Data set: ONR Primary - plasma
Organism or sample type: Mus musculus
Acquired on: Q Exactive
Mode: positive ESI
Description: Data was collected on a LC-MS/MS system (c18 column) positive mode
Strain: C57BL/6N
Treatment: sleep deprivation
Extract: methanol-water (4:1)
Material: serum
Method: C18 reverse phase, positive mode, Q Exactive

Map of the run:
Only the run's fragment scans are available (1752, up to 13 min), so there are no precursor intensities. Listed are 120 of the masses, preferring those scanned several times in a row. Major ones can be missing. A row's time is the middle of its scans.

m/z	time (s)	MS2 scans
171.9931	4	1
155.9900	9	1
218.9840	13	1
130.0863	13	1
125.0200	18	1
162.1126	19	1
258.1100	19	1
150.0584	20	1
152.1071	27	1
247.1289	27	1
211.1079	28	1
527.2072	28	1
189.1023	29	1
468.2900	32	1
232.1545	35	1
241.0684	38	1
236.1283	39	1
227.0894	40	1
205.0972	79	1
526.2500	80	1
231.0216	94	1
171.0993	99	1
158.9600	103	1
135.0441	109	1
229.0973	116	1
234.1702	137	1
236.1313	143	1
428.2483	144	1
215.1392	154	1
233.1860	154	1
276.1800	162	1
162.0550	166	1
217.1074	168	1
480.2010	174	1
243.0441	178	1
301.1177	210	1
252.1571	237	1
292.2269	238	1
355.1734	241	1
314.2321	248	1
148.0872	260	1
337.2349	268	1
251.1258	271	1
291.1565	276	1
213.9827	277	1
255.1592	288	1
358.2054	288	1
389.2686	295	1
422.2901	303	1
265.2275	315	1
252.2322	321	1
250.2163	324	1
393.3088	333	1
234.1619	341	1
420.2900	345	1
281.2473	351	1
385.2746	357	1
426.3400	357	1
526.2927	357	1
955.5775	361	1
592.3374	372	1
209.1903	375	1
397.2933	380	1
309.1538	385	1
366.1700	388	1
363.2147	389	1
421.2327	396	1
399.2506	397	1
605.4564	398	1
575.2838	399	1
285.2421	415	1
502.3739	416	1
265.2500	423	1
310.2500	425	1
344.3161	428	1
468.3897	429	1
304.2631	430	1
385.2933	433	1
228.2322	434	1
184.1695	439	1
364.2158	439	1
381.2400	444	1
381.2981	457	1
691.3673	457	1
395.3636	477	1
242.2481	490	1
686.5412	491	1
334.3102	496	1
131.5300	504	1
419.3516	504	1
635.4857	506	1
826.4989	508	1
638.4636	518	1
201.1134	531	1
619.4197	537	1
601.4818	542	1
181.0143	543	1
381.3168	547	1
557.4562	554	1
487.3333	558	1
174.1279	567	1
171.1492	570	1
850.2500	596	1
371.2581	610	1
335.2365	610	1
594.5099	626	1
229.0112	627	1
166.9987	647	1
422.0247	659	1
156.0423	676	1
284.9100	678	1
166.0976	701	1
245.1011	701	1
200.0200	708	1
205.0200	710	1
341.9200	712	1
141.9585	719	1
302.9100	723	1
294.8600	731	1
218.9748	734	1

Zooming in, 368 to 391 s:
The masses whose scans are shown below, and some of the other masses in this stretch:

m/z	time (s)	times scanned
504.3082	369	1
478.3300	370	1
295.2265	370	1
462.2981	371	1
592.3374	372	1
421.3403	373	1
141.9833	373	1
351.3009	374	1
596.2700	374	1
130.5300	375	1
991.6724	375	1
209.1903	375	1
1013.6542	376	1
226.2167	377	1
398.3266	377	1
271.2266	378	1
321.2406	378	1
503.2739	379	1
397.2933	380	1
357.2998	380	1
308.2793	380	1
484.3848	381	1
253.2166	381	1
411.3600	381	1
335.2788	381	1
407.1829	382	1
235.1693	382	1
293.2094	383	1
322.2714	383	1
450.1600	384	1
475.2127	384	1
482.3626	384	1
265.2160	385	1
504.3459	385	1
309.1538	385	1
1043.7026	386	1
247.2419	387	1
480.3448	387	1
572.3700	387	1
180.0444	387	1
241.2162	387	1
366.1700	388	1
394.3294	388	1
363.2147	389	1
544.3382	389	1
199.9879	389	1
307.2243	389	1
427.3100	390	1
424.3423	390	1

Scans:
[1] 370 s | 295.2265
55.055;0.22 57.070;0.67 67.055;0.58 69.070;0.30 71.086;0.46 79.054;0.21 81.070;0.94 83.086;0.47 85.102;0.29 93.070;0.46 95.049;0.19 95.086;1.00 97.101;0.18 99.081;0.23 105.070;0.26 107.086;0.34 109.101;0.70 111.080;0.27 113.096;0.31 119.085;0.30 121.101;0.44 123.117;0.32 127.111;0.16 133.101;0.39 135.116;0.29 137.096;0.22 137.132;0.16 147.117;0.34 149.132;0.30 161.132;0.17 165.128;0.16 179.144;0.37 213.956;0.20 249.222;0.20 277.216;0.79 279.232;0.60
[M+H]+ of C18H30O3. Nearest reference: FA 18:3;O; the fit is partial. Belongs to fatty acid.
Peak formulas, by exact mass: 55.055 = C4H7+ | 57.070 = C4H9+ | 67.055 = C5H7+ | 69.070 = C5H9+ | 71.086 = C5H11+ | 79.054 = C6H7+ | 81.070 = C6H9+ | 83.086 = C6H11+ | 85.102 = C6H13+ | 93.070 = C7H9+ | 95.049 = C6H7O+ | 95.086 = C7H11+ | 97.101 = C7H13+ | 99.081 = C6H11O+ | 105.070 = C8H9+ | 107.086 = C8H11+ | 109.101 = C8H13+ | 113.096 = C7H13O+ | 119.085 = C9H11+ | 121.101 = C9H13+ | 123.117 = C9H15+ | 133.101 = C10H13+ | 135.116 = C10H15+ | 137.096 = C9H13O+ | 147.117 = C11H15+ | 149.132 = C11H17+ | 161.132 = C12H17+ | 165.128 = C11H17O+ | 179.144 = C12H19O+ | 277.216 = C18H29O2+

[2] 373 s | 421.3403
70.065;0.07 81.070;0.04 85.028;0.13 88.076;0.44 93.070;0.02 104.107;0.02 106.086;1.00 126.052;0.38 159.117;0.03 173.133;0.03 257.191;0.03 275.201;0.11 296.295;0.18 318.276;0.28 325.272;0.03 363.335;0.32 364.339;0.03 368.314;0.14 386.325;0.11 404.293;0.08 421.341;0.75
Tentative composition C23H46N2NaO3+. Estimated probability 0.66.
Peak formulas, by exact mass: 70.065 = C4H8N+ | 85.028 = C4H5O2+ | 88.076 = C4H10NO+ | 106.086 = C4H12NO2+ | 126.052 = C4H9NNaO2+ | 296.295 = C19H38NO+ | 318.276 = C19H37NNaO+ | 363.335 = C21H44N2NaO+ | 368.314 = C20H43NNaO3+ | 421.341 = C23H46N2NaO3+ (precursor)
Ranked candidates for C23H46N2O3 [M+Na]+: pendecamaine, CCCCCCCCCCCCCCCC(=O)NCCC[N+](C)(C)CC(=O)[O-] (0.14) | something else (0.86)

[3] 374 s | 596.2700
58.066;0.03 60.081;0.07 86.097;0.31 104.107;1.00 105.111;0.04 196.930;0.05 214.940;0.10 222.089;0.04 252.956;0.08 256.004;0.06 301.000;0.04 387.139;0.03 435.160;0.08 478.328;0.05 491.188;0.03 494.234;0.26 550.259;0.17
By mass alone: 104.107 C5H14NO+, 86.097 C5H12N+, 60.081 C3H10N+. Possible markers: 104.107 (choline).

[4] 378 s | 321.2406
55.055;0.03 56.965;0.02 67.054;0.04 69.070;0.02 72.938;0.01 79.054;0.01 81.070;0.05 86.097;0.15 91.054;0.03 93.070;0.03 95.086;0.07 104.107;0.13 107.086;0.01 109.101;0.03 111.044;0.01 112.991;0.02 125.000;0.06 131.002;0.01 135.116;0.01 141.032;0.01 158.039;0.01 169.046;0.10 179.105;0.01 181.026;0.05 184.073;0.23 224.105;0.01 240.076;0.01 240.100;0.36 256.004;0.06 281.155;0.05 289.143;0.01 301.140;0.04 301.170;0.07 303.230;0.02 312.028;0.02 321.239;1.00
By mass alone: 109.101 C8H13+, 104.107 C5H14NO+, 95.086 C7H11+, 93.070 C7H9+, 91.054 C7H7+, 86.097 C5H12N+, 81.070 C6H9+, 67.054 C5H7+, 55.055 C4H7+. Possible markers: 104.107 (choline).

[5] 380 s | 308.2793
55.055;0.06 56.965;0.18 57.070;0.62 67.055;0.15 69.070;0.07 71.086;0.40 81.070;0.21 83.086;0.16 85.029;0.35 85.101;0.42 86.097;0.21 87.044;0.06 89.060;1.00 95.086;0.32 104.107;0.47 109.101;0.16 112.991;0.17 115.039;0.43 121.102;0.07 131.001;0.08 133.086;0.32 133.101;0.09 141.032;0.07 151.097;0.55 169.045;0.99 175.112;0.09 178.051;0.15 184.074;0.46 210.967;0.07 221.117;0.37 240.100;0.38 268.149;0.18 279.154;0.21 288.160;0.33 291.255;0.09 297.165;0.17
By mass alone: 151.097 C6H15O4+, 104.107 C5H14NO+, 95.086 C7H11+, 89.060 C4H9O2+, 87.044 C4H7O2+, 86.097 C5H12N+, 85.101 C6H13+, 85.029 C4H5O2+, 83.086 C6H11+, 81.070 C6H9+, 71.086 C5H11+, 69.070 C5H9+, 67.055 C5H7+, 57.070 C4H9+, 55.055 C4H7+. Possible markers: 104.107 (choline), 89.060 (polyethylene glycol unit).

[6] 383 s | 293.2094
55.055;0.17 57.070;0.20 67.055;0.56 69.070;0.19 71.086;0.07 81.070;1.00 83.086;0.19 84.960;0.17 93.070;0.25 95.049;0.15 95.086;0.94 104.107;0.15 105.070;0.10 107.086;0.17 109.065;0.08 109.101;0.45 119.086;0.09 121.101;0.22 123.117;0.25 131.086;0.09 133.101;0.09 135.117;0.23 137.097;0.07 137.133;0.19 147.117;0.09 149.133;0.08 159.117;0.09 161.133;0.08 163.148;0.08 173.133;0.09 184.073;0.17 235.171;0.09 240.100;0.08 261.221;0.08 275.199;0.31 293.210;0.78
Composition C16H30NaO3+; not identified further. This ion alone may not settle the call. Estimated probability 0.93.
Peak formulas, by exact mass: 55.055 = C4H7+ | 57.070 = C4H9+ | 67.055 = C5H7+ | 69.070 = C5H9+ | 71.086 = C5H11+ | 81.070 = C6H9+ | 83.086 = C6H11+ | 93.070 = C7H9+ | 95.049 = C6H7O+ | 95.086 = C7H11+ | 105.070 = C8H9+ | 107.086 = C8H11+ | 109.065 = C7H9O+ | 109.101 = C8H13+ | 119.086 = C9H11+ | 121.101 = C9H13+ | 123.117 = C9H15+ | 131.086 = C10H11+ | 133.101 = C10H13+ | 135.117 = C10H15+ | 137.097 = C9H13O+ | 137.133 = C10H17+ | 147.117 = C11H15+ | 149.133 = C11H17+ | 159.117 = C12H15+ | 161.133 = C12H17+ | 163.148 = C12H19+ | 173.133 = C13H17+ | 275.199 = C16H28NaO2+ | 293.210 = C16H30NaO3+ (precursor)

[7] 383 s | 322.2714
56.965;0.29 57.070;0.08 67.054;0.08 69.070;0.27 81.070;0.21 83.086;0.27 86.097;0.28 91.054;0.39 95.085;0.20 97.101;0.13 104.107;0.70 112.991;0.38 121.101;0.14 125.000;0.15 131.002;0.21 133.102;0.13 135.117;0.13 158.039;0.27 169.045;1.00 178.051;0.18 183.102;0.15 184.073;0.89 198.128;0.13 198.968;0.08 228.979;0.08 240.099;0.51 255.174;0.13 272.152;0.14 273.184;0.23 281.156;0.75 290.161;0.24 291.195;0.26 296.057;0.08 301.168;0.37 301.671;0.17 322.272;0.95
By mass alone: 121.101 C9H13+, 104.107 C5H14NO+, 97.101 C7H13+, 95.085 C7H11+, 91.054 C7H7+, 86.097 C5H12N+, 83.086 C6H11+, 81.070 C6H9+, 69.070 C5H9+, 67.054 C5H7+, 57.070 C4H9+. Possible markers: 104.107 (choline), 91.054 (benzyl or tropylium).

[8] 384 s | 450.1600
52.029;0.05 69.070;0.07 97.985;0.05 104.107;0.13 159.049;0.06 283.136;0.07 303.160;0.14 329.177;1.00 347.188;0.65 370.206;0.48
By mass alone: 104.107 C5H14NO+, 69.070 C5H9+.

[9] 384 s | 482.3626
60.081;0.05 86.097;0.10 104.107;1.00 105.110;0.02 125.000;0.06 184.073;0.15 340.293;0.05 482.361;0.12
[M+H]+ of LPC O-16:0, C24H52NO6P; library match, given at the level the spectrum supports. (ether lysophosphatidylcholine).
Peak formulas, by exact mass: 60.081 = C3H10N+ | 86.097 = C5H12N+ | 104.107 = C5H14NO+ | 125.000 = C2H6O4P+ | 184.073 = C5H15NO4P+ | 482.361 = C24H53NO6P+ (precursor)

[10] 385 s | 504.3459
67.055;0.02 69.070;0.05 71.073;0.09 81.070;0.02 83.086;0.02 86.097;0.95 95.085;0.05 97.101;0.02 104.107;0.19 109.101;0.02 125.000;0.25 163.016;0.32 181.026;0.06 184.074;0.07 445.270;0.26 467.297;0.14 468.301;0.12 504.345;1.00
Elutes with scan 9, and the two masses fit one molecule, C24H52NO6P, as [M+H]+ there and [M+Na]+ here. Without that clue: Tentative composition C26H51NO6P+. Estimated probability 0.84. Class: Glycerophospholipids.
Peak formulas, by exact mass: 69.070 = C5H9+ | 86.097 = C5H12N+ | 95.085 = C7H11+ | 104.107 = C5H14NO+ | 125.000 = C2H6O4P+ | 163.016 = C5H8O4P+ | 181.026 = C5H10O5P+ | 184.074 = C5H15NO4P+ | 468.301 = C26H45O5P+• | 504.345 = C26H51NO6P+ (precursor)

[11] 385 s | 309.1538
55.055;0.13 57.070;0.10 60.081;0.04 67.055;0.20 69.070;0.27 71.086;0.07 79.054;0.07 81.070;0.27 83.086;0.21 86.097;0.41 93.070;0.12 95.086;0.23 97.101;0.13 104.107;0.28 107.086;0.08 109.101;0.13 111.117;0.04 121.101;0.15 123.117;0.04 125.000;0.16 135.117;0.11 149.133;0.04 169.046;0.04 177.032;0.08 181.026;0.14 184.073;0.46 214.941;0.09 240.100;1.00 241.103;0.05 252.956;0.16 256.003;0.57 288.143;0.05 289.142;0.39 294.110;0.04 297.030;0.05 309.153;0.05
By mass alone: 121.101 C9H13+, 109.101 C8H13+, 107.086 C8H11+, 104.107 C5H14NO+, 97.101 C7H13+, 95.086 C7H11+, 93.070 C7H9+, 86.097 C5H12N+, 83.086 C6H11+, 81.070 C6H9+, 79.054 C6H7+, 71.086 C5H11+, 69.070 C5H9+, 67.055 C5H7+, 57.070 C4H9+, 55.055 C4H7+. Possible markers: 104.107 (choline).

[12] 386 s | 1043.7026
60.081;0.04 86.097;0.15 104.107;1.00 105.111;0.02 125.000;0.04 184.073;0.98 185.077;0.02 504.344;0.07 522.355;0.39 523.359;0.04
Composition C52H105N2O14P2+; not identified further. Estimated probability 0.99. Class: Glycerophospholipids.
Peak formulas, by exact mass: 86.097 = C5H12N+ | 104.107 = C5H14NO+ | 125.000 = C2H6O4P+ | 184.073 = C5H15NO4P+ | 504.344 = C26H51NO6P+

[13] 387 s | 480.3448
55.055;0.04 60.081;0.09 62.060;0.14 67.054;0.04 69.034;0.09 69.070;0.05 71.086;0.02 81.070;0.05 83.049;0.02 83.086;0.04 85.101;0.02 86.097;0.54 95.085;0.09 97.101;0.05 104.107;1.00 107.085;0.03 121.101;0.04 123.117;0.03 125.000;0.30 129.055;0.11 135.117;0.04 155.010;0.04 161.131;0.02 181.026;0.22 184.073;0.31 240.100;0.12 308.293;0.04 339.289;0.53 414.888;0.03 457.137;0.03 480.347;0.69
C24H51NO6P+; most likely C24H50NO6P as [M+H]+. No structure assigned. Estimated probability 0.91. Class: Glycerophospholipids. A better scan would help confirm this.
Peak formulas, by exact mass: 60.081 = C3H10N+ | 62.060 = C2H8NO+ | 69.034 = C4H5O+ | 69.070 = C5H9+ | 81.070 = C6H9+ | 86.097 = C5H12N+ | 95.085 = C7H11+ | 97.101 = C7H13+ | 104.107 = C5H14NO+ | 125.000 = C2H6O4P+ | 129.055 = C6H9O3+ | 181.026 = C5H10O5P+ | 184.073 = C5H15NO4P+ | 240.100 = C8H19NO5P+ | 339.289 = C21H39O3+ | 480.347 = C24H51NO6P+ (precursor)

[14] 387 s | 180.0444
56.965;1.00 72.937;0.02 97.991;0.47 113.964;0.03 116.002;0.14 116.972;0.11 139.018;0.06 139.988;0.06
Likely calcium adduct ion: CaC6H10N3O+. Estimated probability 0.94.

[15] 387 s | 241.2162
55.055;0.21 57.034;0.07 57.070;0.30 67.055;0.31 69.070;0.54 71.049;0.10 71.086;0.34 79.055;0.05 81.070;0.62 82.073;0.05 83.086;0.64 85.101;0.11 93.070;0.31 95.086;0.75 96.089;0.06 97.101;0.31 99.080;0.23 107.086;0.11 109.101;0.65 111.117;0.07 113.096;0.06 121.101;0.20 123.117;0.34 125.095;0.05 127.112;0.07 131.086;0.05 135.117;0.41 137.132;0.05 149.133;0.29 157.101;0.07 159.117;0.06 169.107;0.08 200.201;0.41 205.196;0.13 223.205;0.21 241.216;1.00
Level 3: related to FA 16:1, with -CH2 (-14.0157 Da). Ion C15H29O2+, neutral C15H28O2. Suggests one CH2 fewer (demethylated form or lower homolog). The scaffold is a hypothesis.
Peak formulas, by exact mass: 55.055 = C4H7+ | 57.034 = C3H5O+ | 57.070 = C4H9+ | 67.055 = C5H7+ | 69.070 = C5H9+ | 71.049 = C4H7O+ | 71.086 = C5H11+ | 79.055 = C6H7+ | 81.070 = C6H9+ | 83.086 = C6H11+ | 85.101 = C6H13+ | 93.070 = C7H9+ | 95.086 = C7H11+ | 97.101 = C7H13+ | 99.080 = C6H11O+ | 107.086 = C8H11+ | 109.101 = C8H13+ | 111.117 = C8H15+ | 113.096 = C7H13O+ | 121.101 = C9H13+ | 123.117 = C9H15+ | 125.095 = C8H13O+ | 127.112 = C8H15O+ | 137.132 = C10H17+ | 223.205 = C15H27O+ | 241.216 = C15H29O2+ (precursor)

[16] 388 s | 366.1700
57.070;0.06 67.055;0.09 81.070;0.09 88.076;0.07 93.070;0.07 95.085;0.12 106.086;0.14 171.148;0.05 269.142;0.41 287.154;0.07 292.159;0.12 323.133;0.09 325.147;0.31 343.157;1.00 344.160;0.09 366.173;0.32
By mass alone: 106.086 C4H12NO2+, 95.085 C7H11+, 93.070 C7H9+, 88.076 C4H10NO+, 81.070 C6H9+, 67.055 C5H7+, 57.070 C4H9+.

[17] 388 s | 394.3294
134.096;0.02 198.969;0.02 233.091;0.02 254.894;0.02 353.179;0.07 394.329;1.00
Composition C22H45NNaO3+; not identified further. This ion alone may not settle the call.

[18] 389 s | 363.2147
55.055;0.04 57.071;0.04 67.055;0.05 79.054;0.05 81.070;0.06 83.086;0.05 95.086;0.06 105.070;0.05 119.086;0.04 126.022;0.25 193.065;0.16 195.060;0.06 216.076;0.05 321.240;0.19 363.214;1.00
Tentative composition C19H32NaO5+. This ion alone may not settle the call.

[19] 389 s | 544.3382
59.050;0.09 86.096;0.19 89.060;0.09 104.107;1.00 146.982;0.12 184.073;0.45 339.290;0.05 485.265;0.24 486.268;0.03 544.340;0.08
C26H52NO7P, [M+Na]+: LPC 18:1 or an isomer (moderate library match). Belongs to lysophosphatidylcholine.
Peak formulas, by exact mass: 86.096 = C5H12N+ | 104.107 = C5H14NO+ | 146.982 = C2H5NaO4P+ | 339.290 = C21H39O3+ | 485.265 = C23H43NaO7P+ | 544.340 = C26H52NNaO7P+ (precursor)

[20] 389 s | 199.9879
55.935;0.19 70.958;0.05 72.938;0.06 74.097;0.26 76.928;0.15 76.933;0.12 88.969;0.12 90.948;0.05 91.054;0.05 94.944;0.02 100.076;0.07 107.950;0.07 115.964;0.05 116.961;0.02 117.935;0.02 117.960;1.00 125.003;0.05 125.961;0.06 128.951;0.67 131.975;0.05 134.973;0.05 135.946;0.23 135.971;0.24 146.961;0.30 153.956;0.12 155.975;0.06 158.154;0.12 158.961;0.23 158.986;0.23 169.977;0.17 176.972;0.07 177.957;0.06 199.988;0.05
Likely inorganic or metal-containing ion. Estimated probability 0.80.

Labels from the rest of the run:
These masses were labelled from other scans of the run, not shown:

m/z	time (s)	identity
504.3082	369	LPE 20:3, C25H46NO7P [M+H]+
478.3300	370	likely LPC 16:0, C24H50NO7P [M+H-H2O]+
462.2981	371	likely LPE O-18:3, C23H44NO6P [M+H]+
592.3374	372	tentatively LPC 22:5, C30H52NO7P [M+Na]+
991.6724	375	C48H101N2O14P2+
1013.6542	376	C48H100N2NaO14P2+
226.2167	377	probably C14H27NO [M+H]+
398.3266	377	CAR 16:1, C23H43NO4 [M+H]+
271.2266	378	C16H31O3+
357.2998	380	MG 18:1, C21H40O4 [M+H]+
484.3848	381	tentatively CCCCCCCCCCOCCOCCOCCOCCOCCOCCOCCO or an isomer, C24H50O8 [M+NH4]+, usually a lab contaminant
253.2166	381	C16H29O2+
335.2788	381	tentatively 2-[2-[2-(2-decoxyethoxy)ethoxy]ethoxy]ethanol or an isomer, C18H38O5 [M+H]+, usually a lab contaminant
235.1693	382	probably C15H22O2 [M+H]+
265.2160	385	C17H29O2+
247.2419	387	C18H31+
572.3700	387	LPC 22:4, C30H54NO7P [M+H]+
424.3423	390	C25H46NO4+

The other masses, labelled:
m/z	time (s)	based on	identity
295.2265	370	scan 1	tentatively FA 18:3;O or an isomer, C18H30O3 [M+H]+
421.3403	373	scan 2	tentatively C23H46N2NaO3+
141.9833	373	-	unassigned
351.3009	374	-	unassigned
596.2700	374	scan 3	unassigned
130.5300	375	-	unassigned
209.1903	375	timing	probably [M+H-NH3]+ of the molecule that gives 226.2167 (C14H27NO)
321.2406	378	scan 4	unassigned
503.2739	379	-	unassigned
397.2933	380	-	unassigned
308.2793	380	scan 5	unassigned
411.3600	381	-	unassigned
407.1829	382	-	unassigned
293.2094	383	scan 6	probably C16H30NaO3+
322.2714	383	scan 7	unassigned
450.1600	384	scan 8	unassigned
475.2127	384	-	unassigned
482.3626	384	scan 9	putatively LPC O-16:0, C24H52NO6P [M+H]+
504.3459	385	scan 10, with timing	tentatively C26H51NO6P+, though it may just be [M+Na]+ of the molecule that gives 482.3626 (putatively LPC O-16:0)
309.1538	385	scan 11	unassigned
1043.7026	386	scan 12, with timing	probably [2M+H]+ of the molecule that gives 544.3382 (tentatively LPC 18:1 or an isomer)
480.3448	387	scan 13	probably C24H50NO6P [M+H]+
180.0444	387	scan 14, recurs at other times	probably a calcium adduct ion (perhaps background, or a peak's tail)
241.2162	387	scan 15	C15H29O2+
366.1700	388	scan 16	unassigned
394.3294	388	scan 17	probably C22H45NNaO3+
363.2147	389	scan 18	tentatively C19H32NaO5+
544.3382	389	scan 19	tentatively LPC 18:1 or an isomer, C26H52NO7P [M+Na]+
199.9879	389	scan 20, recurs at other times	probably an inorganic or metal-containing ion (perhaps background, or a peak's tail)
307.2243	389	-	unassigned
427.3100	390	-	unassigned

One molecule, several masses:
- At 377 s, 2 masses probably come from one molecule, C14H27NO: 226.2167 [M+H]+ and 209.1903 [M+H-NH3]+.
- At 389 s, 2 masses probably come from one molecule, tentatively LPC 18:1 or an isomer (C26H52NO7P): 544.3382 [M+Na]+ and 1043.7026 [2M+H]+.